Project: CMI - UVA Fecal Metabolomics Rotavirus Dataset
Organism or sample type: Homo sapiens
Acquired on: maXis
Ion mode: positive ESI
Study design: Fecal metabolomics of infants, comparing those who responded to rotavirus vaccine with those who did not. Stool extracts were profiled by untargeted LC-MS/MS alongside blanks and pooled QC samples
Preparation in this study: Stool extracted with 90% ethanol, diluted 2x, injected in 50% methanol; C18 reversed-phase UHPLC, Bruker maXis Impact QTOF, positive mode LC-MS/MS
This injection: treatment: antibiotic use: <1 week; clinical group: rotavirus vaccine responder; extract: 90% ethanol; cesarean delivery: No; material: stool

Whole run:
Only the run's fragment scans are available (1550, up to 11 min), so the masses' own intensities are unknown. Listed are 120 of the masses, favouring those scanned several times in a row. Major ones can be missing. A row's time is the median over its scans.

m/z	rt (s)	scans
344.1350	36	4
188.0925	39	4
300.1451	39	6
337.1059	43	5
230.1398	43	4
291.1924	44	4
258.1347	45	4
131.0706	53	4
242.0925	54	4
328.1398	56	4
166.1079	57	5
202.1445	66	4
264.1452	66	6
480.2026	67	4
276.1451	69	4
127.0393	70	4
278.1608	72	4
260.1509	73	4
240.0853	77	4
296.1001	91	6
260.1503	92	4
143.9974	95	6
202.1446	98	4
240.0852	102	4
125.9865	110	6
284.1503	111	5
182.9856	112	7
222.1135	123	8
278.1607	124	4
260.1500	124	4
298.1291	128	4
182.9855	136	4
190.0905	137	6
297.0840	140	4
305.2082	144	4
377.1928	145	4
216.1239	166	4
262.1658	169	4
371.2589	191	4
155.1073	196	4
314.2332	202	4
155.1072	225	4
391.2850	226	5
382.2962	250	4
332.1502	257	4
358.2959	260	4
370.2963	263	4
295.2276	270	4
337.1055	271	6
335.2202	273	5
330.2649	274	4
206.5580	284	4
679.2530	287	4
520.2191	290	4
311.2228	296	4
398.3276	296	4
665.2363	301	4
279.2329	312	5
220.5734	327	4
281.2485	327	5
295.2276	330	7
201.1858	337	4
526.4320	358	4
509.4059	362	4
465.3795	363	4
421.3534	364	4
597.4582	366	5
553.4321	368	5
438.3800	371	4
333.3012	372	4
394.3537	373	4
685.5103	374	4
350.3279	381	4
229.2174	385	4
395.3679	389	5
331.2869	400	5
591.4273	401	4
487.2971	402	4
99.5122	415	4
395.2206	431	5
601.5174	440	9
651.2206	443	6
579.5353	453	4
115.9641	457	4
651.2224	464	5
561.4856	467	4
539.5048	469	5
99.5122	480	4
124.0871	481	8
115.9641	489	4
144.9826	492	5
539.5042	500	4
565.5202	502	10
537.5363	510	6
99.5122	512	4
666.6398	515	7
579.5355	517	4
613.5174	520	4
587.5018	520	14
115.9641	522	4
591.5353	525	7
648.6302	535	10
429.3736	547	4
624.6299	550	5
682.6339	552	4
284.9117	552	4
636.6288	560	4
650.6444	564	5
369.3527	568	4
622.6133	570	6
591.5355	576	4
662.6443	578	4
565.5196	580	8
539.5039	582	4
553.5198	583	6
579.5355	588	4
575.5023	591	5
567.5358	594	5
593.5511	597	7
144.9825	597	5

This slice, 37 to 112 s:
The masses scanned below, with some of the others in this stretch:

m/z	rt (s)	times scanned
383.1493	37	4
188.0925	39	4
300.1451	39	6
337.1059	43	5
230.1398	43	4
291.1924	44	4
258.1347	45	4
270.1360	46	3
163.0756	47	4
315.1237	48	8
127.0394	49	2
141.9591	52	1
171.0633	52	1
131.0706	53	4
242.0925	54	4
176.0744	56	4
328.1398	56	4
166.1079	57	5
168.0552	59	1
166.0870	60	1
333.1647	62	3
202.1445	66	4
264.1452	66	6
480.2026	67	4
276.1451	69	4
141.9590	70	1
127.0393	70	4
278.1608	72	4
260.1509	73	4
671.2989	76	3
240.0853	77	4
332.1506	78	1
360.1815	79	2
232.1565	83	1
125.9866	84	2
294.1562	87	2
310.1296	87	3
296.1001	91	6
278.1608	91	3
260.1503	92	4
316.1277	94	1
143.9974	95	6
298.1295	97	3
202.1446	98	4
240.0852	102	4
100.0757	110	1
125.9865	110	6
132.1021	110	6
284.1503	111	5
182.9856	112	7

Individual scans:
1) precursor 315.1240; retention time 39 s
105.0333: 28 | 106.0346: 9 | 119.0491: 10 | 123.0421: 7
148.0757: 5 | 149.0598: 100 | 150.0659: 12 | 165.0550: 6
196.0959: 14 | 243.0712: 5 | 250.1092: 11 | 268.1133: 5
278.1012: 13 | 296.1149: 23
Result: C18H19O5+; most likely C18H18O5 as [M+H]+. No structure assigned. (p = 0.83).
Peak assignments: 165.0550: C9H9O3+; 149.0598: C9H9O2+; 119.0491: C8H7O+; 105.0333: C7H5O+
Ranked candidates for C18H18O5 [M+H]+: Diethylene glycol dibenzoate, O=C(OCCOCCOC(=O)c1ccccc1)c1ccccc1, p=29%; not listed, p=71%

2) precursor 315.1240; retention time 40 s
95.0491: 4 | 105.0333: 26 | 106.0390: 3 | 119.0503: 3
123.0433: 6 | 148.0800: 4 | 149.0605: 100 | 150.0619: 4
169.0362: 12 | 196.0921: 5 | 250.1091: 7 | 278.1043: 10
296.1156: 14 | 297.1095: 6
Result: C18H19O5+; most likely C18H18O5 as [M+H]+. No structure assigned. (p = 0.83).
Peak assignments: 149.0605: C9H9O2+; 105.0333: C7H5O+
Ranked candidates for C18H18O5 [M+H]+: Diethylene glycol dibenzoate, O=C(OCCOCCOC(=O)c1ccccc1)c1ccccc1, p=32%; 6'-Hydroxyenterolactone, O=C1OCC(Cc2cc(O)ccc2O)C1Cc1cccc(O)c1, p=3%; not listed, p=65%

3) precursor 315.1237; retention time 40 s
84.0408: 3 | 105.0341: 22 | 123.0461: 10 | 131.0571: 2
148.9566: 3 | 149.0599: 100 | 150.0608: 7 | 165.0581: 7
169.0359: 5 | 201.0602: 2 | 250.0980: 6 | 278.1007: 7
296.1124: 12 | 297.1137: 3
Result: C18H19O5+; most likely C18H18O5 as [M+H]+. No structure assigned. (p = 0.84).
Peak assignments: 149.0599: C9H9O2+; 105.0341: C7H5O+
Ranked candidates for C18H18O5 [M+H]+: Diethylene glycol dibenzoate, O=C(OCCOCCOC(=O)c1ccccc1)c1ccccc1, p=34%; not listed, p=66%

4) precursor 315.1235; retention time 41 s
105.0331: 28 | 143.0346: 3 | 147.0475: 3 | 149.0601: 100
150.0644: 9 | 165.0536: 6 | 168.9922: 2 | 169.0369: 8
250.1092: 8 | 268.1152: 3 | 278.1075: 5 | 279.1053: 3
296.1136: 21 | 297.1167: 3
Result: Tentatively Diethylene glycol dibenzoate, O=C(OCCOCCOC(=O)c1ccccc1)c1ccccc1 (C18H18O5, [M+H]+). (p = 0.59).
Peak assignments: 149.0601: C9H9O2+; 105.0331: C7H5O+
Ranked candidates for C18H18O5 [M+H]+: Diethylene glycol dibenzoate, O=C(OCCOCCOC(=O)c1ccccc1)c1ccccc1, p=59%; 2,2'-[Oxybis(2,1-ethanediyloxy)]dibenzaldehyde, O=Cc1ccccc1OCCOCCOc1ccccc1C=O, p=7%; not listed, p=34%

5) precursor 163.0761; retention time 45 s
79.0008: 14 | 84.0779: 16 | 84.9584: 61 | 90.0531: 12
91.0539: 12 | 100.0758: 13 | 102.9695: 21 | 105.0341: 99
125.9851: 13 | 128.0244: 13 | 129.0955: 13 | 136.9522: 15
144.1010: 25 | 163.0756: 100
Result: Ion formula probably C10H11O2+. Some main peaks are unassigned, so the spectrum may be mixed.

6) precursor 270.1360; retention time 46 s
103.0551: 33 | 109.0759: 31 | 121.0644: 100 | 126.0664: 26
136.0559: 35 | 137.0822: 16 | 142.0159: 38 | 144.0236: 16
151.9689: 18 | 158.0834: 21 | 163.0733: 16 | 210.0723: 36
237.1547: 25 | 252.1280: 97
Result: Ion formula probably C14H16N5O+. This scan alone may not settle the call.

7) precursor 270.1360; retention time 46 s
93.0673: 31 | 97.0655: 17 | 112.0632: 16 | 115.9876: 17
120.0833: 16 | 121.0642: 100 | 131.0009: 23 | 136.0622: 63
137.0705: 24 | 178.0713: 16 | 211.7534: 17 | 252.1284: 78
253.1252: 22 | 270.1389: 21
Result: Ion formula probably C14H16N5O+. This scan alone may not settle the call.

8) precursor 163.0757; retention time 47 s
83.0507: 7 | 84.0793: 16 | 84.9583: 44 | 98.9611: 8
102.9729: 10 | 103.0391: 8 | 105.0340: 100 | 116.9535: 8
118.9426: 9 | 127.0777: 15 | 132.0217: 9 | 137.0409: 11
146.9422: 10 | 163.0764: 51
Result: No confident formula. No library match.

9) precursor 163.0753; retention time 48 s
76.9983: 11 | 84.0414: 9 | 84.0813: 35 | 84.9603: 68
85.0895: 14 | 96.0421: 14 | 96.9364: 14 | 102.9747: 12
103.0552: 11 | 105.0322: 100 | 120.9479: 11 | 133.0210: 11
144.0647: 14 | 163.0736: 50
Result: By mass alone: 103.0552 C8H7+, 84.0813 C5H10N+. No confident formula. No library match.

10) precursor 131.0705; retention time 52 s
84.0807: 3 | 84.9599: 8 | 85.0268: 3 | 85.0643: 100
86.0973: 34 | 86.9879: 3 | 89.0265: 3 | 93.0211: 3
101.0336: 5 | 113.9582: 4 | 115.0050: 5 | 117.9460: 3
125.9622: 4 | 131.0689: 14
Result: Mass differences fit CH2O2 to 85.0643. No confident formula. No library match.

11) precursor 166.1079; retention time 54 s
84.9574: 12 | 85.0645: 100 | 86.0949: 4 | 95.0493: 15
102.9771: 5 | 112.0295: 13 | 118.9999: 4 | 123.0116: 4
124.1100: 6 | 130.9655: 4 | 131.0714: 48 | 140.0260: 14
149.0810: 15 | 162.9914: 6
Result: C6H16NO4+; most likely C6H12O4 as [M+NH4]+. No structure assigned. This scan alone may not settle the call. (p = 0.93).
Peak assignments: 149.0810: C6H13O4+; 131.0714: C6H11O3+; 95.0493: C6H7O+; 85.0645: C5H9O+
Ranked candidates for C6H12O4 [M+NH4]+: Pantoic acid, CC(C)(CO)C(O)C(=O)O, p=20%; 2,3-Dihydroxy-3-methylpentanoic acid, CCC(C)(O)C(O)C(=O)O, p=4%; not listed, p=76%

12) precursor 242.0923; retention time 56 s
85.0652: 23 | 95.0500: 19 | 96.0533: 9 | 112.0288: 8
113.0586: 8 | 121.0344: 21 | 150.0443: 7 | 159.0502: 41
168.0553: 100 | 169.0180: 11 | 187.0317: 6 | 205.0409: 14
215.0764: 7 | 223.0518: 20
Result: By mass alone: 168.0553 C10H6N3+, 95.0500 C6H7O+, 85.0652 C5H9O+. No confident formula. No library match.

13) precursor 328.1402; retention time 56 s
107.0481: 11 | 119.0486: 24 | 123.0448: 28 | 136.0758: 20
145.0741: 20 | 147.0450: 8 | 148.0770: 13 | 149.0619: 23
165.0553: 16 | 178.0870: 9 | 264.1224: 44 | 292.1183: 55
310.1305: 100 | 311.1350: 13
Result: Ion formula probably C15H22NO7+. (p = 0.59).
Peak assignments: 310.1305: C15H20NO6+; 292.1183: C15H18NO5+; 264.1224: C14H18NO4+; 178.0870: C10H12NO2+; 165.0553: C9H9O3+; 147.0450: C9H7O2+; 136.0758: C8H10NO+; 123.0448: C7H7O2+; 119.0486: C8H7O+

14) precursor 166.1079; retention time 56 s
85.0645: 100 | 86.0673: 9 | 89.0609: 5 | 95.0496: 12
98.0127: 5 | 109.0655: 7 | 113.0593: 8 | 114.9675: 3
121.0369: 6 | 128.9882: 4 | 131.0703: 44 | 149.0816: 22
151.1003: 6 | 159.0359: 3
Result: C6H16NO4+; most likely C6H12O4 as [M+NH4]+. No structure assigned. (p = 0.96).
Peak assignments: 149.0816: C6H13O4+; 131.0703: C6H11O3+; 113.0593: C6H9O2+; 95.0496: C6H7O+; 85.0645: C5H9O+
Ranked candidates for C6H12O4 [M+NH4]+: Pantoic acid, CC(C)(CO)C(O)C(=O)O, p=22%; 2,3-Dihydroxy-3-methylpentanoic acid, CCC(C)(O)C(O)C(=O)O, p=4%; not listed, p=74%

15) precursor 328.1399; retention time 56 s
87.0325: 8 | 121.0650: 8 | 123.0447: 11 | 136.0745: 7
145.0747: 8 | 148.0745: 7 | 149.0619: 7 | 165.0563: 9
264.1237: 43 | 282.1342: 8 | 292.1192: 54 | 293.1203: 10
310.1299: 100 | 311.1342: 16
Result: C15H22NO7+; most likely C15H21NO7 as [M+H]+. No structure assigned. (p = 0.81).
Peak assignments: 310.1299: C15H20NO6+; 292.1192: C15H18NO5+; 282.1342: C14H20NO5+; 264.1237: C14H18NO4+; 123.0447: C7H7O2+; 121.0650: C8H9O+

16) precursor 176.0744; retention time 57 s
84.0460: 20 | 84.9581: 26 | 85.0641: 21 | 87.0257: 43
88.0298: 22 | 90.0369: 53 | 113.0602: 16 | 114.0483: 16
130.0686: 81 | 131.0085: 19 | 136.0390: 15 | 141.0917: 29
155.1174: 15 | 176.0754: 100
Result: C7H14NO2S+; most likely C7H13NO2S as [M+H]+. No structure assigned.

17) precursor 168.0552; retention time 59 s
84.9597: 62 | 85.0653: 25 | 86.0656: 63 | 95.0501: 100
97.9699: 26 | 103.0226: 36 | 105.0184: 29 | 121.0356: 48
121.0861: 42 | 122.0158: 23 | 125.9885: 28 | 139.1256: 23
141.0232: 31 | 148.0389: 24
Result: By mass alone: 121.0861 C5H13O3+, 95.0501 C6H7O+. No confident formula. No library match.

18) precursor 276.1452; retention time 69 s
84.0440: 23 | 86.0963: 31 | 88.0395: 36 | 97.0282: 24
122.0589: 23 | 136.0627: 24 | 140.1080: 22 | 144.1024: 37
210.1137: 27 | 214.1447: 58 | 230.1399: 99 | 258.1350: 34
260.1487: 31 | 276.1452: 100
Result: Ion formula C12H22NO6+; adduct and structure open. (p = 0.94).
Peak assignments: 276.1452: C12H22NO6+ precursor; 258.1350: C12H20NO5+; 230.1399: C11H20NO4+; 214.1447: C11H20NO3+; 210.1137: C11H16NO3+; 144.1024: C7H14NO2+; 140.1080: C8H14NO+; 97.0282: C5H5O2+; 88.0395: C3H6NO2+; 86.0963: C5H12N+; 84.0440: C4H6NO+

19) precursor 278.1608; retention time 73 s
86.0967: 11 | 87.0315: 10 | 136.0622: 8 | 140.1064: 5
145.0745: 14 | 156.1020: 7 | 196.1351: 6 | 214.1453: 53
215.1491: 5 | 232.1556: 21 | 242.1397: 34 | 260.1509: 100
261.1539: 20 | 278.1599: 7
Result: C12H24NO6+; most likely C12H23NO6 as [M+H]+. No structure assigned. (p = 0.98).
Peak assignments: 278.1599: C12H24NO6+ precursor; 260.1509: C12H22NO5+; 242.1397: C12H20NO4+; 232.1556: C11H22NO4+; 214.1453: C11H20NO3+; 156.1020: C8H14NO2+; 140.1064: C8H14NO+; 86.0967: C5H12N+

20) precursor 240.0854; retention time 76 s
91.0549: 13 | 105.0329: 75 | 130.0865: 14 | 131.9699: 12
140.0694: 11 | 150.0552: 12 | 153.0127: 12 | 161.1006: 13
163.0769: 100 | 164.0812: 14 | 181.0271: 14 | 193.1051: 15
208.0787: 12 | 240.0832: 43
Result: By mass alone: 130.0865 C6H12NO2+, 91.0549 C7H7+. No confident formula. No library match.

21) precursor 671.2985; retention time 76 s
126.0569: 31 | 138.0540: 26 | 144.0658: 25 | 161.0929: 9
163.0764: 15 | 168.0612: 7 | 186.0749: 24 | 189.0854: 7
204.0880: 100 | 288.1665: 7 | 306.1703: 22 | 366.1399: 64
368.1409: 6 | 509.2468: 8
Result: Ion formula probably C26H47N4O16+. (p = 0.60).
Peak assignments: 509.2468: C20H37N4O11+; 368.1409: C23H18N3O2+; 366.1399: C14H24NO10+; 306.1703: C17H24NO4+; 204.0880: C8H14NO5+; 186.0749: C6H10N4O3+•; 168.0612: C3H10N3O5+; 163.0764: C10H11O2+; 161.0929: C6H13N2O3+; 144.0658: C6H10NO3+; 138.0540: C5H6N4O+•

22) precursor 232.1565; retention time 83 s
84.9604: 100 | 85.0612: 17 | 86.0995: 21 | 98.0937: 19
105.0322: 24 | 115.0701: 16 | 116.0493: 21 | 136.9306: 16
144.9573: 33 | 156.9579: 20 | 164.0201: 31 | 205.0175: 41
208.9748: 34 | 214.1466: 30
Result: Mass differences fit H2O to 214.1466. No confident formula. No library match.

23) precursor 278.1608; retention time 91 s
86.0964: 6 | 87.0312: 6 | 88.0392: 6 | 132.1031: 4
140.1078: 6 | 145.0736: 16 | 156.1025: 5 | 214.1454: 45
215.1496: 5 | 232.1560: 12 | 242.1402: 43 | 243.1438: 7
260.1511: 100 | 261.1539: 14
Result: C12H24NO6+; most likely C12H23NO6 as [M+H]+. No structure assigned. (p = 0.99).
Peak assignments: 260.1511: C12H22NO5+; 242.1402: C12H20NO4+; 232.1560: C11H22NO4+; 156.1025: C8H14NO2+; 140.1078: C8H14NO+; 88.0392: C3H6NO2+; 86.0964: C5H12N+

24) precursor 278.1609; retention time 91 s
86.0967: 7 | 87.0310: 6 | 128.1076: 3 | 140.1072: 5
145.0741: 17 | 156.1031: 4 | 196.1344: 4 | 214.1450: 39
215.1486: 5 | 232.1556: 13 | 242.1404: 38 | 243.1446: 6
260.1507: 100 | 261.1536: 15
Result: C12H24NO6+; most likely C12H23NO6 as [M+H]+. No structure assigned. (p = 0.99).
Peak assignments: 260.1507: C12H22NO5+; 242.1404: C12H20NO4+; 232.1556: C11H22NO4+; 214.1450: C11H20NO3+; 196.1344: C11H18NO2+; 140.1072: C8H14NO+; 86.0967: C5H12N+

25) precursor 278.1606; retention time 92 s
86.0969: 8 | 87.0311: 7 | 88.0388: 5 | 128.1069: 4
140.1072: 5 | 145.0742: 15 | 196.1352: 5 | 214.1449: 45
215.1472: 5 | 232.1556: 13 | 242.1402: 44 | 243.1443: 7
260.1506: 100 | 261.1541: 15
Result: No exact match. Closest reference: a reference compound, CC(C)CC(NC(C=O)C(O)C(O)C(O)CO)C(=O)O ([M+H]+ 294.1547), shifted by -15.9949 (-O). Formula C12H23NO6, [M+H]+. The link is tentative.
Peak assignments: 260.1506: C12H22NO5+; 242.1402: C12H20NO4+; 232.1556: C11H22NO4+; 214.1449: C11H20NO3+; 140.1072: C8H14NO+; 128.1069: C7H14NO+; 86.0969: C5H12N+

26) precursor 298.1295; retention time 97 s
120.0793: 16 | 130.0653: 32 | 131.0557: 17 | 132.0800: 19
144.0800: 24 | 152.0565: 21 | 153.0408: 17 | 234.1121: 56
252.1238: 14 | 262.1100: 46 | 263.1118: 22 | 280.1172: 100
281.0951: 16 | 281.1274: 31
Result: C14H20NO6+; most likely C14H19NO6 as [M+H]+. No structure assigned. (p = 0.94).
Peak assignments: 281.1274: C14H19NO5+•; 280.1172: C14H18NO5+; 252.1238: C13H18NO4+; 234.1121: C13H16NO3+; 152.0565: C4H10NO5+; 130.0653: C9H8N+
Ranked candidates for C14H19NO6 [M+H]+: O=C(O)C(Cc1ccccc1)NCC1(O)OCC(O)C1O, p=22%; O=C(O)C(Cc1ccccc1)NCC(=O)C(O)C(O)CO, p=10%; not listed, p=68%

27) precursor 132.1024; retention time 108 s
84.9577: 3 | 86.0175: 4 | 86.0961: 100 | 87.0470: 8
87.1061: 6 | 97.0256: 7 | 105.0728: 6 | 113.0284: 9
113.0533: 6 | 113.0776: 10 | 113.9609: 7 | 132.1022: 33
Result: C6H14NO2+; most likely C6H13NO2 as [M+H]+. No structure assigned. (p = 0.99).
Peak assignments: 132.1022: C6H14NO2+ precursor; 86.0961: C5H12N+
Ranked candidates for C6H13NO2 [M+H]+: Isoleucine, CCC(C)C(N)C(=O)O, p=12%; butylaminomethyl formate, CCCCNCOC=O, p=4%; Leucine, CC(C)CC(N)C(=O)O, p=4%; not listed, p=80%

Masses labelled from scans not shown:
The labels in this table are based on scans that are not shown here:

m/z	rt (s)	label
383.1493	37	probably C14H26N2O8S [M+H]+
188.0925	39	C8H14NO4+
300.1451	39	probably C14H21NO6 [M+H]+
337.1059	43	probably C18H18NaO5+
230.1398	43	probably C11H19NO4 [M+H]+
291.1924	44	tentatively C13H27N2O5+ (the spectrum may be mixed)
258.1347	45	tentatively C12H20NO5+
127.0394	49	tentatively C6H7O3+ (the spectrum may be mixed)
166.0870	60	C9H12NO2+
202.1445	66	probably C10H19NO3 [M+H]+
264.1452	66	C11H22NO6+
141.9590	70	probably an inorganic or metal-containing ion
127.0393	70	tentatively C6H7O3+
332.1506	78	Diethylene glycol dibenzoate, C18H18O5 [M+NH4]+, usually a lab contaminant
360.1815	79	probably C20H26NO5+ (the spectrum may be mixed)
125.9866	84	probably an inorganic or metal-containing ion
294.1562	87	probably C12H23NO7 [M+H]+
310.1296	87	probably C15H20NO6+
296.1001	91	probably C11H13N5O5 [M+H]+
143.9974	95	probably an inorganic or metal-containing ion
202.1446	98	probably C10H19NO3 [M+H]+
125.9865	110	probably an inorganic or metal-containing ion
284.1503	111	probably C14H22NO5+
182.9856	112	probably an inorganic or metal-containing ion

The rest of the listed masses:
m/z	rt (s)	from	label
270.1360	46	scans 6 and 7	tentatively C14H16N5O+
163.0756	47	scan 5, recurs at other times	tentatively C10H11O2+ (the spectrum may be mixed) (perhaps background, or a peak's tail)
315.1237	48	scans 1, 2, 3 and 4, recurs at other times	tentatively Diethylene glycol dibenzoate, C18H18O5 [M+H]+, usually a lab contaminant (perhaps background, or a peak's tail)
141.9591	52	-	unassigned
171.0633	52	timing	probably [M+Na]+ of the molecule that gives 166.1079 (C6H12O4)
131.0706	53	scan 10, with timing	probably [M+H-H2O]+ of the molecule that gives 166.1079 (C6H12O4)
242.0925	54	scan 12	unassigned
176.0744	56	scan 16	probably C7H13NO2S [M+H]+
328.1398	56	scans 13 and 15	probably C15H21NO7 [M+H]+
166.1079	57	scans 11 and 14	probably C6H12O4 [M+NH4]+
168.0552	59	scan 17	unassigned
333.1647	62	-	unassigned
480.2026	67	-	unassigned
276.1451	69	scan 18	C12H22NO6+
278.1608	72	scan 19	probably C12H23NO6 [M+H]+
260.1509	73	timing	probably [M+H-H2O]+ of the molecule that gives 278.1608 (C12H23NO6)
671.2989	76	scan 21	tentatively C26H47N4O16+
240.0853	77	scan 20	unassigned
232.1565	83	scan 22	unassigned
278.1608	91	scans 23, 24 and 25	probably C12H23NO6 [M+H]+
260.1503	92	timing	probably [M+H-H2O]+ of the molecule that gives 278.1608 (C12H23NO6)
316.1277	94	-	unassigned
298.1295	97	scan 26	probably C14H19NO6 [M+H]+
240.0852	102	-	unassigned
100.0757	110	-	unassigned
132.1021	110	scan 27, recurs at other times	probably C6H13NO2 [M+H]+ (perhaps background, or a peak's tail)

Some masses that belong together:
- At 57 s, 3 masses probably come from one molecule, C6H12O4: 166.1079 [M+NH4]+, 171.0633 [M+Na]+ and 131.0706 [M+H-H2O]+.
- At 72 s, 2 masses probably come from one molecule, C12H23NO6: 278.1608 [M+H]+ and 260.1509 [M+H-H2O]+.
- At 91 s, 2 masses probably come from one molecule, C12H23NO6: 278.1608 [M+H]+ and 260.1503 [M+H-H2O]+.